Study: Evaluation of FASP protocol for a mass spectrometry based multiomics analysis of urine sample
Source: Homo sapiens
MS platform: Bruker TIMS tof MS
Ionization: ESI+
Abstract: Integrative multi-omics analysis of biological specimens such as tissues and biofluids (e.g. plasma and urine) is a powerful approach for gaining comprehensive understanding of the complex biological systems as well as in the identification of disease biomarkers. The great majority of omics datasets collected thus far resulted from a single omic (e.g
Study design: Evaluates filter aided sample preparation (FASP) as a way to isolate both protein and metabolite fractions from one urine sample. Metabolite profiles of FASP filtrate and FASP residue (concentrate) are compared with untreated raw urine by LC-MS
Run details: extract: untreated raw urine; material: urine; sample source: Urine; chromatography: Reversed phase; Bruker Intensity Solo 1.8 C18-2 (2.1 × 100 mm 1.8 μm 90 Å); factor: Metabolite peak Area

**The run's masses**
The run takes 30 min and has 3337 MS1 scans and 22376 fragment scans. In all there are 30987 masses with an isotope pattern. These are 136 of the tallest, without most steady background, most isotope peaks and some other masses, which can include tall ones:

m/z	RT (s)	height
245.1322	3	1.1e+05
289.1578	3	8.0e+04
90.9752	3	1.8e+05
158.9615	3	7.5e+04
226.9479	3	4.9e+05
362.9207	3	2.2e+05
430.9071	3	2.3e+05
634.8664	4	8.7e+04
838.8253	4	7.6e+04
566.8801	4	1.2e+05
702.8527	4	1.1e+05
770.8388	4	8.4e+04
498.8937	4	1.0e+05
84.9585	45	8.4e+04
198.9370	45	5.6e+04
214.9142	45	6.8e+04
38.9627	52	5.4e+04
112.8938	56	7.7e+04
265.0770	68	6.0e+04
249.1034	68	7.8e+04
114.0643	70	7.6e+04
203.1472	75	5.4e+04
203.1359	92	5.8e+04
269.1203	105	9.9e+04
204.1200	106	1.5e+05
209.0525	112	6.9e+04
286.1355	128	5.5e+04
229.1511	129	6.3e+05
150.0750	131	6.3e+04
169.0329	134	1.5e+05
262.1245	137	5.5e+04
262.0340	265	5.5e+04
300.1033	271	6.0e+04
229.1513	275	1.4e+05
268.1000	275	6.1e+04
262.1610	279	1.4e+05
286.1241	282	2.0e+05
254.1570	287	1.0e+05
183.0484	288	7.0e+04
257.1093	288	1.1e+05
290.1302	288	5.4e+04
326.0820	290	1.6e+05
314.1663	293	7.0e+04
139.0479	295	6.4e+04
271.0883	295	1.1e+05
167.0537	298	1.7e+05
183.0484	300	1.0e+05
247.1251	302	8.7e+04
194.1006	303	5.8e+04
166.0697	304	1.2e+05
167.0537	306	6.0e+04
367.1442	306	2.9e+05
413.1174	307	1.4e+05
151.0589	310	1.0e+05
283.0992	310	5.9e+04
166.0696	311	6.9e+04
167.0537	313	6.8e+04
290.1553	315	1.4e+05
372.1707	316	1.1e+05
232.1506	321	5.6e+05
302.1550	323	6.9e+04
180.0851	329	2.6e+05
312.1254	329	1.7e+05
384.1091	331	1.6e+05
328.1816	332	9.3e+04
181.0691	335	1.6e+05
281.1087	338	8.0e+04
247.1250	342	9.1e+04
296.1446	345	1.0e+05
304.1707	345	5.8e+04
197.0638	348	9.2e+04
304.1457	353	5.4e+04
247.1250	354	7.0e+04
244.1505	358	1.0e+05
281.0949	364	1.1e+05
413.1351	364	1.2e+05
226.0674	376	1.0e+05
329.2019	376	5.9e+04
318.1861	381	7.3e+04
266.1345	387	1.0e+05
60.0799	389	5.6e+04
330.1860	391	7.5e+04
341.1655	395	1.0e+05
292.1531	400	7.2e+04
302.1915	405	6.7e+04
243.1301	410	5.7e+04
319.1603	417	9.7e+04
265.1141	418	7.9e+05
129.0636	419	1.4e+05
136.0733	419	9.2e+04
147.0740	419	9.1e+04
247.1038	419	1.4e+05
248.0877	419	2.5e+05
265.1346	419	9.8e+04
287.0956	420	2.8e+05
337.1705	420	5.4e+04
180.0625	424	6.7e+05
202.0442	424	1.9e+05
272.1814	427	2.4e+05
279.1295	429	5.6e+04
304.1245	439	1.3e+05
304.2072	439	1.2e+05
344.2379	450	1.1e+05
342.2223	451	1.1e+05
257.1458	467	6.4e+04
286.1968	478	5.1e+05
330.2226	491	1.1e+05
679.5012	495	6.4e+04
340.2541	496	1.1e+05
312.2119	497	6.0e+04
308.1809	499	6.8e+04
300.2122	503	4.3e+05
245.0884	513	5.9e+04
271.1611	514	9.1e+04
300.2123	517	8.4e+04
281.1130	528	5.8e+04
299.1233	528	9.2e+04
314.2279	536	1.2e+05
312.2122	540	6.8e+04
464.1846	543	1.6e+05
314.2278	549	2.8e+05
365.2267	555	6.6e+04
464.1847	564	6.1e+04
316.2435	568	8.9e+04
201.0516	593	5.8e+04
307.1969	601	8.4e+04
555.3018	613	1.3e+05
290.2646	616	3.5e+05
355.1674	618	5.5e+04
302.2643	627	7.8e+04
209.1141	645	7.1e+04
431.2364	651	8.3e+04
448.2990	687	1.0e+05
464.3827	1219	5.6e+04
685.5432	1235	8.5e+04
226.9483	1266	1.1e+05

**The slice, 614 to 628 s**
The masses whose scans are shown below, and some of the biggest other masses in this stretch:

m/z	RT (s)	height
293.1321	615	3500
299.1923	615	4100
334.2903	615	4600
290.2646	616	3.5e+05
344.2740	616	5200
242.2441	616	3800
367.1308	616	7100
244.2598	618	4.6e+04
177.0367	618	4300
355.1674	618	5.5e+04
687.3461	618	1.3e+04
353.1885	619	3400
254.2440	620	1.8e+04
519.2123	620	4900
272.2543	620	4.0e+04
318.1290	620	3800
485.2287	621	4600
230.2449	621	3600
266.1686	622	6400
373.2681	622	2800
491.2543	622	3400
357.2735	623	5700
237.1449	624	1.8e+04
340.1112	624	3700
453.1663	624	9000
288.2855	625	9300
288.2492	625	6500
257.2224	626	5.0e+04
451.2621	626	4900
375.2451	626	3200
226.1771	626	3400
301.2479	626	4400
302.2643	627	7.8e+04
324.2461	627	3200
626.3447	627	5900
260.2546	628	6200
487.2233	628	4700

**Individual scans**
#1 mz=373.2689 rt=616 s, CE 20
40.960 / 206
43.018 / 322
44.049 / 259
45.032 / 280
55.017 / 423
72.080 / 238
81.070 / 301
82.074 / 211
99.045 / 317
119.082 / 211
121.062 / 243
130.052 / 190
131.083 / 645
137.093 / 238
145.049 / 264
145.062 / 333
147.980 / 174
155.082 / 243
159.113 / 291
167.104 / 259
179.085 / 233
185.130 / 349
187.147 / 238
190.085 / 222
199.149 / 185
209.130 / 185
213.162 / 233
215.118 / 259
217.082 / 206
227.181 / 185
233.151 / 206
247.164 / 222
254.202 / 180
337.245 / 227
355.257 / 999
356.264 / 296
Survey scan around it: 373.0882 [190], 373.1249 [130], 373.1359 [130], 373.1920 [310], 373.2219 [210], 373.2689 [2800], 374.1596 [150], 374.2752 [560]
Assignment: The ion is C24H37O3+. This scan alone may not settle the call.

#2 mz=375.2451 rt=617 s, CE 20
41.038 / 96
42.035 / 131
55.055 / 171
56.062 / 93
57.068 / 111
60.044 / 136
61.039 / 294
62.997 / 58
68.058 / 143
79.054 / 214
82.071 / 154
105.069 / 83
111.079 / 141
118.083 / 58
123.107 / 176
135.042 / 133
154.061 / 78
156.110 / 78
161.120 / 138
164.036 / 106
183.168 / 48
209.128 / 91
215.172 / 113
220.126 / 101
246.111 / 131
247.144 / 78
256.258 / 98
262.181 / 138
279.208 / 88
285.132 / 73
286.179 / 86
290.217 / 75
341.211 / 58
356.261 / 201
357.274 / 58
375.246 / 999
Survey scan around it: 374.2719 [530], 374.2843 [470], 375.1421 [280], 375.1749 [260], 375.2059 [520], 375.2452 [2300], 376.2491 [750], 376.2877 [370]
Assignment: Low-mass fragments fit 60.044 C2H6NO+, 57.068 C4H9+, 55.055 C4H7+, 42.035 C2H4N+, 41.038 C3H5+.

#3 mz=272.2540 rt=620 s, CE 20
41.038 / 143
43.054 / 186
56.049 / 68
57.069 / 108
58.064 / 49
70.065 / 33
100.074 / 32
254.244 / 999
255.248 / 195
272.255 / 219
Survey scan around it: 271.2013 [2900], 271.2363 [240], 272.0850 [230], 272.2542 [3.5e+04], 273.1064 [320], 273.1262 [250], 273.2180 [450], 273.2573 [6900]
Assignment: Best ion formula, uncertain: C16H34NO2+.
Peak formulas, by exact mass:
  272.255 precursor
  254.244 C16H32NO+
  58.064 C3H8N+
  57.069 C4H9+
  56.049 C3H6N+
  43.054 C3H7+
  41.038 C3H5+

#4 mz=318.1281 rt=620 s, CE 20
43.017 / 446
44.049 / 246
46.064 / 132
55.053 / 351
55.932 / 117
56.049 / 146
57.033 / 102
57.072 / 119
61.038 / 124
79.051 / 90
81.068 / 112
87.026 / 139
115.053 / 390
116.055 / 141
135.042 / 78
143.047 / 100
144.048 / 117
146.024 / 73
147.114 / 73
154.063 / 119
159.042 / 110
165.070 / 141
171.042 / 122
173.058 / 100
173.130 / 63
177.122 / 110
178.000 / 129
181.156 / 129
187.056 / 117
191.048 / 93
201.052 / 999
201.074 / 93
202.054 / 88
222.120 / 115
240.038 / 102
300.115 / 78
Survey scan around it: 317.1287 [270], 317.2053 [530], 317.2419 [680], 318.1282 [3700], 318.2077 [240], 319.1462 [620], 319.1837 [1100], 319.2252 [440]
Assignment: The ion is C17H20NO5+. This scan alone may not settle the call.
Peak formulas, by exact mass:
  201.074 C9H13O5+
  201.052 C12H9O3+
  173.130 C13H17+
  173.058 C11H9O2+
  171.042 C11H7O2+
  165.070 C13H9+
  159.042 C10H7O2+
  154.063 C11H8N+
  143.047 C10H7O+
  135.042 C8H7O2+
  115.053 C9H7+
  81.068 C6H9+
  57.033 C3H5O+
  56.049 C3H6N+
  55.053 C4H7+
  46.064 C2H8N+
  44.049 C2H6N+
  43.017 C2H3O+

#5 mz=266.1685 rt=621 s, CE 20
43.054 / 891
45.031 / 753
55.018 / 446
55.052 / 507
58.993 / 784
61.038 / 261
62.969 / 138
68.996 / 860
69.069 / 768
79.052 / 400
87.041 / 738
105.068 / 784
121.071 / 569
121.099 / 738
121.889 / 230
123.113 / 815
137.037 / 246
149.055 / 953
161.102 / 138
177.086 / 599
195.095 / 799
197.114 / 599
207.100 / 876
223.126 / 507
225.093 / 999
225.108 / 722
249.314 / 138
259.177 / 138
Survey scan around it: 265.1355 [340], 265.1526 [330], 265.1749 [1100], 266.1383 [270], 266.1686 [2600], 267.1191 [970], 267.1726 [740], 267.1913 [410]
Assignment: Low-mass fragments fit 69.069 C5H9+, 55.018 C3H3O+, 45.031 C2H5O+, 43.054 C3H7+.

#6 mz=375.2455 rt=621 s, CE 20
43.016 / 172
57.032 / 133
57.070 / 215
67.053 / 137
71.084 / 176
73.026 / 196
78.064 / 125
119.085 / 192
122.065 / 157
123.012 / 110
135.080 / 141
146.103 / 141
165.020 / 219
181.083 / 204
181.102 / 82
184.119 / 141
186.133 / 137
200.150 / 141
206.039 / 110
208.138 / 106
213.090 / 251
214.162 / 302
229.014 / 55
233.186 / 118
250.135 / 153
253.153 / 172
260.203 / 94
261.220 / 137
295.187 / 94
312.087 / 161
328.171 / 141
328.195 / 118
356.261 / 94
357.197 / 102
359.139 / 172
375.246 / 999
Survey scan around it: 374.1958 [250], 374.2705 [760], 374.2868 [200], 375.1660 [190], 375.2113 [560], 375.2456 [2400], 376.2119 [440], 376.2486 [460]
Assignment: Low-mass fragments fit 71.084 C5H11+, 57.070 C4H9+, 57.032 C3H5O+, 43.016 C2H3O+.

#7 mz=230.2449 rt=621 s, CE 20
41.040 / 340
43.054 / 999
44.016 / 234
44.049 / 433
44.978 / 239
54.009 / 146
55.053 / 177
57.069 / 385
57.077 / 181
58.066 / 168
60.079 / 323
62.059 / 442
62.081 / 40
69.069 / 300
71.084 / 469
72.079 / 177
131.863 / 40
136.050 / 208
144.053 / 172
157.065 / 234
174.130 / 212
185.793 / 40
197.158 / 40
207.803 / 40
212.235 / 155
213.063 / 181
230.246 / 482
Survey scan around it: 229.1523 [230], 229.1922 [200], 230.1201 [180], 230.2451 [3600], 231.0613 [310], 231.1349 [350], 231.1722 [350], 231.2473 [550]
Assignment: Best ion formula, uncertain: C14H32NO+.
Peak formulas, by exact mass:
  230.246 precursor
  212.235 C14H30N+
  72.079 C4H10N+
  71.084 C5H11+
  69.069 C5H9+
  62.059 C2H8NO+
  60.079 C3H10N+
  58.066 C3H8N+
  57.069 C4H9+
  55.053 C4H7+
  44.049 C2H6N+
  43.054 C3H7+
  41.040 C3H5+

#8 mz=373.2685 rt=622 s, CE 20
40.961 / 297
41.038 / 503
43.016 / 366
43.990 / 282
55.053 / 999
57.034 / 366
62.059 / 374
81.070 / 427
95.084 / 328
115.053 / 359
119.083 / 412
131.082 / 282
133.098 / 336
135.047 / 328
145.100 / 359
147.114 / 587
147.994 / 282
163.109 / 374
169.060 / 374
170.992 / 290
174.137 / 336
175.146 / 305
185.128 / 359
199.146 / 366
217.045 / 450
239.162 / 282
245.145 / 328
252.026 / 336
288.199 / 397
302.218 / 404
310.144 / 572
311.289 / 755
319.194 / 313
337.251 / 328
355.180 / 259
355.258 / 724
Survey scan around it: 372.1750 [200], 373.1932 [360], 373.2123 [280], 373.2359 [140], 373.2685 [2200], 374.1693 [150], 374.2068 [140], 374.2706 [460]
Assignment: The ion is C24H37O3+. This scan alone may not settle the call. Some main peaks are unassigned, so the spectrum may be mixed.

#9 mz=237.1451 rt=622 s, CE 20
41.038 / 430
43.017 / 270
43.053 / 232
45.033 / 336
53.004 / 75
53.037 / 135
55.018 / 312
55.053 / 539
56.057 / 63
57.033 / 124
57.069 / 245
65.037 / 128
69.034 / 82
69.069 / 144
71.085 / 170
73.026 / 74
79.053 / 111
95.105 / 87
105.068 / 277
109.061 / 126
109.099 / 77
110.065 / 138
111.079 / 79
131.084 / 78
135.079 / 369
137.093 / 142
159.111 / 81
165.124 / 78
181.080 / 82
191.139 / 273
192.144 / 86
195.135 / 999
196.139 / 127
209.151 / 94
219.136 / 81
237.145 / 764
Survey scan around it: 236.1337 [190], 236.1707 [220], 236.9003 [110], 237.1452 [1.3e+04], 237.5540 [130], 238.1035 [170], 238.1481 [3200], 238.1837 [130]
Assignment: Likely formula C14H20O3 ([M+H]+, ion C14H21O3+).
Peak formulas, by exact mass:
  237.145 precursor
  219.136 C14H19O2+
  209.151 C13H21O2+
  195.135 C12H19O2+
  135.079 C9H11O+
  131.084 C10H11+
  111.079 C7H11O+
  109.099 C8H13+
  105.068 C8H9+
  79.053 C6H7+
  71.085 C5H11+
  69.069 C5H9+
  69.034 C4H5O+
  65.037 C5H5+
  57.069 C4H9+
  57.033 C3H5O+
  55.053 C4H7+
  55.018 C3H3O+
  53.037 C4H5+
  53.004 C3HO+
  45.033 C2H5O+
  43.053 C3H7+
  43.017 C2H3O+
  41.038 C3H5+

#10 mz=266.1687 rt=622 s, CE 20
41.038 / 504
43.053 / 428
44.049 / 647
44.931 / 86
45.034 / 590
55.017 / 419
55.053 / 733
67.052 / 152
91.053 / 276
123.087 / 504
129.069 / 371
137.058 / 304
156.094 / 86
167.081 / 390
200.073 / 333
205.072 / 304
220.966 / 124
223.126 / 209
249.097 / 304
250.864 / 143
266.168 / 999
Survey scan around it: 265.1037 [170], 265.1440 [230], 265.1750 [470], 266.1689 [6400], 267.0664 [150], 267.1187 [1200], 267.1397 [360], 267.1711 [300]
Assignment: Candidate ion formulas, none certain: C10H24N3O5+ 0.20. Low-mass fragments fit 55.053 C4H7+, 55.017 C3H3O+, 45.034 C2H5O+, 44.049 C2H6N+, 43.053 C3H7+, 41.038 C3H5+.

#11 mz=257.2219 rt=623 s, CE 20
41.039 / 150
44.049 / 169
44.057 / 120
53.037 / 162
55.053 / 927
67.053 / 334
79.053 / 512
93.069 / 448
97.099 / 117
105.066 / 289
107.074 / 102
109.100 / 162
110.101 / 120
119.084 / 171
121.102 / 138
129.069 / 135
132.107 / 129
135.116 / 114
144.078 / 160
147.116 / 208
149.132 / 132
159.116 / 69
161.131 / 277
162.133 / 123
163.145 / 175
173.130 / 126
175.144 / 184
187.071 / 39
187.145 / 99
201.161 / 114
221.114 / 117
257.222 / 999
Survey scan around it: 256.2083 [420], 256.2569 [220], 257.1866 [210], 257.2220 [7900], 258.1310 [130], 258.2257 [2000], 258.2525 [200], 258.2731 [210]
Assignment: The ion is C19H29+. This scan alone may not settle the call.
Peak formulas, by exact mass:
  257.222 precursor
  201.161 C15H21+
  173.130 C13H17+
  163.145 C12H19+
  161.131 C12H17+
  159.116 C12H15+
  149.132 C11H17+
  147.116 C11H15+
  135.116 C10H15+
  129.069 C10H9+
  121.102 C9H13+
  119.084 C9H11+
  109.100 C8H13+
  97.099 C7H13+
  93.069 C7H9+
  79.053 C6H7+
  67.053 C5H7+
  55.053 C4H7+
  53.037 C4H5+
  41.039 C3H5+

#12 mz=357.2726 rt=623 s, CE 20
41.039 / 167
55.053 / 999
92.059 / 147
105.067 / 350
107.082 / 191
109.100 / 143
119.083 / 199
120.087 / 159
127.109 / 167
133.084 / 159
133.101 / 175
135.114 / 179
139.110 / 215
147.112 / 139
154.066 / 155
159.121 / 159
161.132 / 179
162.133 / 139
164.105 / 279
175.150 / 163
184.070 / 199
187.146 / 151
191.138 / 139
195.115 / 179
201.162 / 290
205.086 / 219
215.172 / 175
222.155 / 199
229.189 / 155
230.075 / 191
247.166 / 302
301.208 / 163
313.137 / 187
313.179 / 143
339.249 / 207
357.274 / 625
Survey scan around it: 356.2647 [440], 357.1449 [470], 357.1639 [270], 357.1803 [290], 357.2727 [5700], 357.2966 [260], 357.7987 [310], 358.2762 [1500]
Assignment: Best ion formula, uncertain: C24H37O2+. This scan alone may not settle the call. Some main peaks are unassigned, so the spectrum may be mixed.

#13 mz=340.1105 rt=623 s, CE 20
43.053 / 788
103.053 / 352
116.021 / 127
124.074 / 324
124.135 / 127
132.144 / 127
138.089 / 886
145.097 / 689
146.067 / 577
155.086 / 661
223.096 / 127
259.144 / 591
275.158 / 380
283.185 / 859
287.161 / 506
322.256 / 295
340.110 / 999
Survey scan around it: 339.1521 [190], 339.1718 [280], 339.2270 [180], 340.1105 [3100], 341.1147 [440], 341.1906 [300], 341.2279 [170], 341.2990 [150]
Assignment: Best ion formula, uncertain: C17H19NNaO5+. This ion alone may not settle the call.
Peak formulas, by exact mass:
  340.110 precursor
  155.086 C12H11+
  43.053 C3H7+

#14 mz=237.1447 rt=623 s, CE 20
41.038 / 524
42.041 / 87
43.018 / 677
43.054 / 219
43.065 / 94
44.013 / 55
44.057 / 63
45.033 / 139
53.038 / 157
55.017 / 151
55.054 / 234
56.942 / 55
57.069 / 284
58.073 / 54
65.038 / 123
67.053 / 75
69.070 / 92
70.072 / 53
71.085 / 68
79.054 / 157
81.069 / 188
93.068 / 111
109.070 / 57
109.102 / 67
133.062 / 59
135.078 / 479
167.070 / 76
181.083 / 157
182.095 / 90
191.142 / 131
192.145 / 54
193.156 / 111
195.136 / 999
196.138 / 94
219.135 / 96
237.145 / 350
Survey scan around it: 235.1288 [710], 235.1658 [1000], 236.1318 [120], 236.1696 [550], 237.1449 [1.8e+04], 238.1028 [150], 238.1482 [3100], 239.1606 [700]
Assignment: Likely formula C14H20O3 ([M+H]+, ion C14H21O3+).
Peak formulas, by exact mass:
  237.145 precursor
  219.135 C14H19O2+
  195.136 C12H19O2+
  193.156 C13H21O+
  191.142 C13H19O+
  181.083 C10H13O3+
  167.070 C9H11O3+
  109.102 C8H13+
  93.068 C7H9+
  81.069 C6H9+
  79.054 C6H7+
  71.085 C5H11+
  69.070 C5H9+
  67.053 C5H7+
  65.038 C5H5+
  57.069 C4H9+
  55.054 C4H7+
  55.017 C3H3O+
  53.038 C4H5+
  45.033 C2H5O+
  43.054 C3H7+
  43.018 C2H3O+
  41.038 C3H5+

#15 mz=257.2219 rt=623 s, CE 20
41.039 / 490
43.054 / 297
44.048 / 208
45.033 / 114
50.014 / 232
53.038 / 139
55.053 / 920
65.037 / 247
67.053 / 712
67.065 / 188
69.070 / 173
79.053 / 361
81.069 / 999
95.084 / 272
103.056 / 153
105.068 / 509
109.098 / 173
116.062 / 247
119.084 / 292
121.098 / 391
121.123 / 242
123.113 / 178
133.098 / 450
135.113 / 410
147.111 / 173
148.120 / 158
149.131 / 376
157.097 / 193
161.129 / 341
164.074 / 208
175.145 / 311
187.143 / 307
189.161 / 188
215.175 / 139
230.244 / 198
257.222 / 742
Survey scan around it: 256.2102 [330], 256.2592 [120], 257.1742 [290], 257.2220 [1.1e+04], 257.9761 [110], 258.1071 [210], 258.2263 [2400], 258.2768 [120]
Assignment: Candidate ion formulas, none certain: C14H29N2O2+ 0.35. Precursor loses C3H6 to 215.175, C5H8 to 189.161. Low-mass fragments fit 147.111 C6H15N2O2+, 69.070 C5H9+, 55.053 C4H7+, 45.033 C2H5O+, 44.048 C2H6N+, 43.054 C3H7+, 41.039 C3H5+.

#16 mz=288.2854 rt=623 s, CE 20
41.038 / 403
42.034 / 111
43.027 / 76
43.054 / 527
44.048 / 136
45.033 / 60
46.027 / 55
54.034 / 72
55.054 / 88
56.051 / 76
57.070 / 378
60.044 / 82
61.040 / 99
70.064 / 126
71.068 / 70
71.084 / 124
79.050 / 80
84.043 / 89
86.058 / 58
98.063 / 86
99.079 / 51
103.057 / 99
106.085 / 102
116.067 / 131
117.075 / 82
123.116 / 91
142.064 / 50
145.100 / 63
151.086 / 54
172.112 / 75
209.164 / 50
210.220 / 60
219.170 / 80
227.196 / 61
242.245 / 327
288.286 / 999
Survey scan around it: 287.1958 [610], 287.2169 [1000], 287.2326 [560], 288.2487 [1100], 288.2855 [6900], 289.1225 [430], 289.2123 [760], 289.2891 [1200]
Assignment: Best ion formula, uncertain: C17H38NO2+. This scan alone may not settle the call.
Peak formulas, by exact mass:
  288.286 precursor
  242.245 C15H32NO+
  210.220 C14H28N+
  123.116 C9H15+
  106.085 C4H12NO2+
  99.079 C6H11O+
  86.058 C4H8NO+
  71.084 C5H11+
  70.064 C4H8N+
  60.044 C2H6NO+
  57.070 C4H9+
  55.054 C4H7+
  54.034 C3H4N+
  46.027 CH4NO+
  45.033 C2H5O+
  44.048 C2H6N+
  43.054 C3H7+
  42.034 C2H4N+
  41.038 C3H5+
Candidates for C17H34O2 [M+NH4]+, with the chance of each:
  FA 17:0, CCCCCCCCCCCCCCCCC(=O)O (0.06)
  Methyl hexadecanoate, CCCCCCCCCCCCCCCC(=O)OC (0.05)
  none of these (0.89)

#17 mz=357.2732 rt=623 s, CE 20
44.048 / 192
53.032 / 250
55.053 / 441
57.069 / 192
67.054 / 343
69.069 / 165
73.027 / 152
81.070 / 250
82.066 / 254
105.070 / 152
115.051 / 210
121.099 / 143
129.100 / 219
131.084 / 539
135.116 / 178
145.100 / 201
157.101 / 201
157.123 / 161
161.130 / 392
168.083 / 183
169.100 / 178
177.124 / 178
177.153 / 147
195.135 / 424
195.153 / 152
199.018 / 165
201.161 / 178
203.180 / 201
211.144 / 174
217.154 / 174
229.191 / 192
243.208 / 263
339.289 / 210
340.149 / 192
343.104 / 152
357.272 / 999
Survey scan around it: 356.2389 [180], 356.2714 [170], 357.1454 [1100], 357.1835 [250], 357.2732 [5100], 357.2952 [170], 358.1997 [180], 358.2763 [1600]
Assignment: Candidate ion formulas, none certain: C19H37N2O4+ 0.53. Top candidate: [M+H]+ of C19H36N2O4. Assuming C19H37N2O4+: fragments: 229.191 C12H25N2O2+, 217.154 C10H21N2O3+, 211.144 C11H19N2O2+, 177.124 C7H17N2O3+, 169.100 C13H13+, 161.130 C12H17+, 157.123 C9H17O2+, 157.101 C12H13+, 145.100 C11H13+, 135.116 C10H15+, 131.084 C10H11+, 129.100 C6H13N2O+, 121.099 C9H13+, 115.051 C4H7N2O2+, 105.070 C8H9+, 82.066 C5H8N+, 81.070 C6H9+, 73.027 C3H5O2+, 69.069 C5H9+, 67.054 C5H7+, 57.069 C4H9+, 55.053 C4H7+, 44.048 C2H6N+.

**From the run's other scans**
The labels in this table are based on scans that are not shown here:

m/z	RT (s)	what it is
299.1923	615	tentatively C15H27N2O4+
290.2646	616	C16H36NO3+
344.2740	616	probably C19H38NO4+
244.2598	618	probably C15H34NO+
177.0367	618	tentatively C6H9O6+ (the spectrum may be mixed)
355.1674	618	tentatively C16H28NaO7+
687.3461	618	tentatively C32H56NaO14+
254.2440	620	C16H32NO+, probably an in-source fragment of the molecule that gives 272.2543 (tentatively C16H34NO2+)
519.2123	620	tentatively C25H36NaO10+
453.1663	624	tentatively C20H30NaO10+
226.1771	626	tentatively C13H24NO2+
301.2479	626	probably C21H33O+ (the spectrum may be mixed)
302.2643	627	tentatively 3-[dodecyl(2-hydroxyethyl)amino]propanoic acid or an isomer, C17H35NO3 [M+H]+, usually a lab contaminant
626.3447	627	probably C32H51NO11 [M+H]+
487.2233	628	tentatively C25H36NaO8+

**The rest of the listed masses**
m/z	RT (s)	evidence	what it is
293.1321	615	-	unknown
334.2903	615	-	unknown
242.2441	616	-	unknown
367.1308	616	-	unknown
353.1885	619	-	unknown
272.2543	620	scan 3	tentatively C16H34NO2+
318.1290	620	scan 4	probably C17H20NO5+
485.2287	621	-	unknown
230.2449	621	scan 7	tentatively C14H32NO+
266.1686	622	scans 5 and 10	unknown
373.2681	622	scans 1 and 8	probably C24H37O3+
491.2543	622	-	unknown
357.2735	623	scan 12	tentatively C24H37O2+ (the spectrum may be mixed)
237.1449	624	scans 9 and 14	probably C14H20O3 [M+H]+
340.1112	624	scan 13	tentatively C17H19NNaO5+
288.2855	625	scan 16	tentatively C17H38NO2+
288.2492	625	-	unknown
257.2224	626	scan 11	probably C19H29+
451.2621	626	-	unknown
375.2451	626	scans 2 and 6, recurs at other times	unknown (perhaps background, or a peak's tail)
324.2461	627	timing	probably [M+Na]+ of the molecule that gives 302.2643 (C17H35NO3), usually a lab contaminant
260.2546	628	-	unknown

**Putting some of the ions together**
- At 627 s, 2 masses probably come from one molecule, tentatively 3-[dodecyl(2-hydroxyethyl)amino]propanoic acid or an isomer (C17H35NO3), usually a lab contaminant: 302.2643 [M+H]+ and 324.2461 [M+Na]+.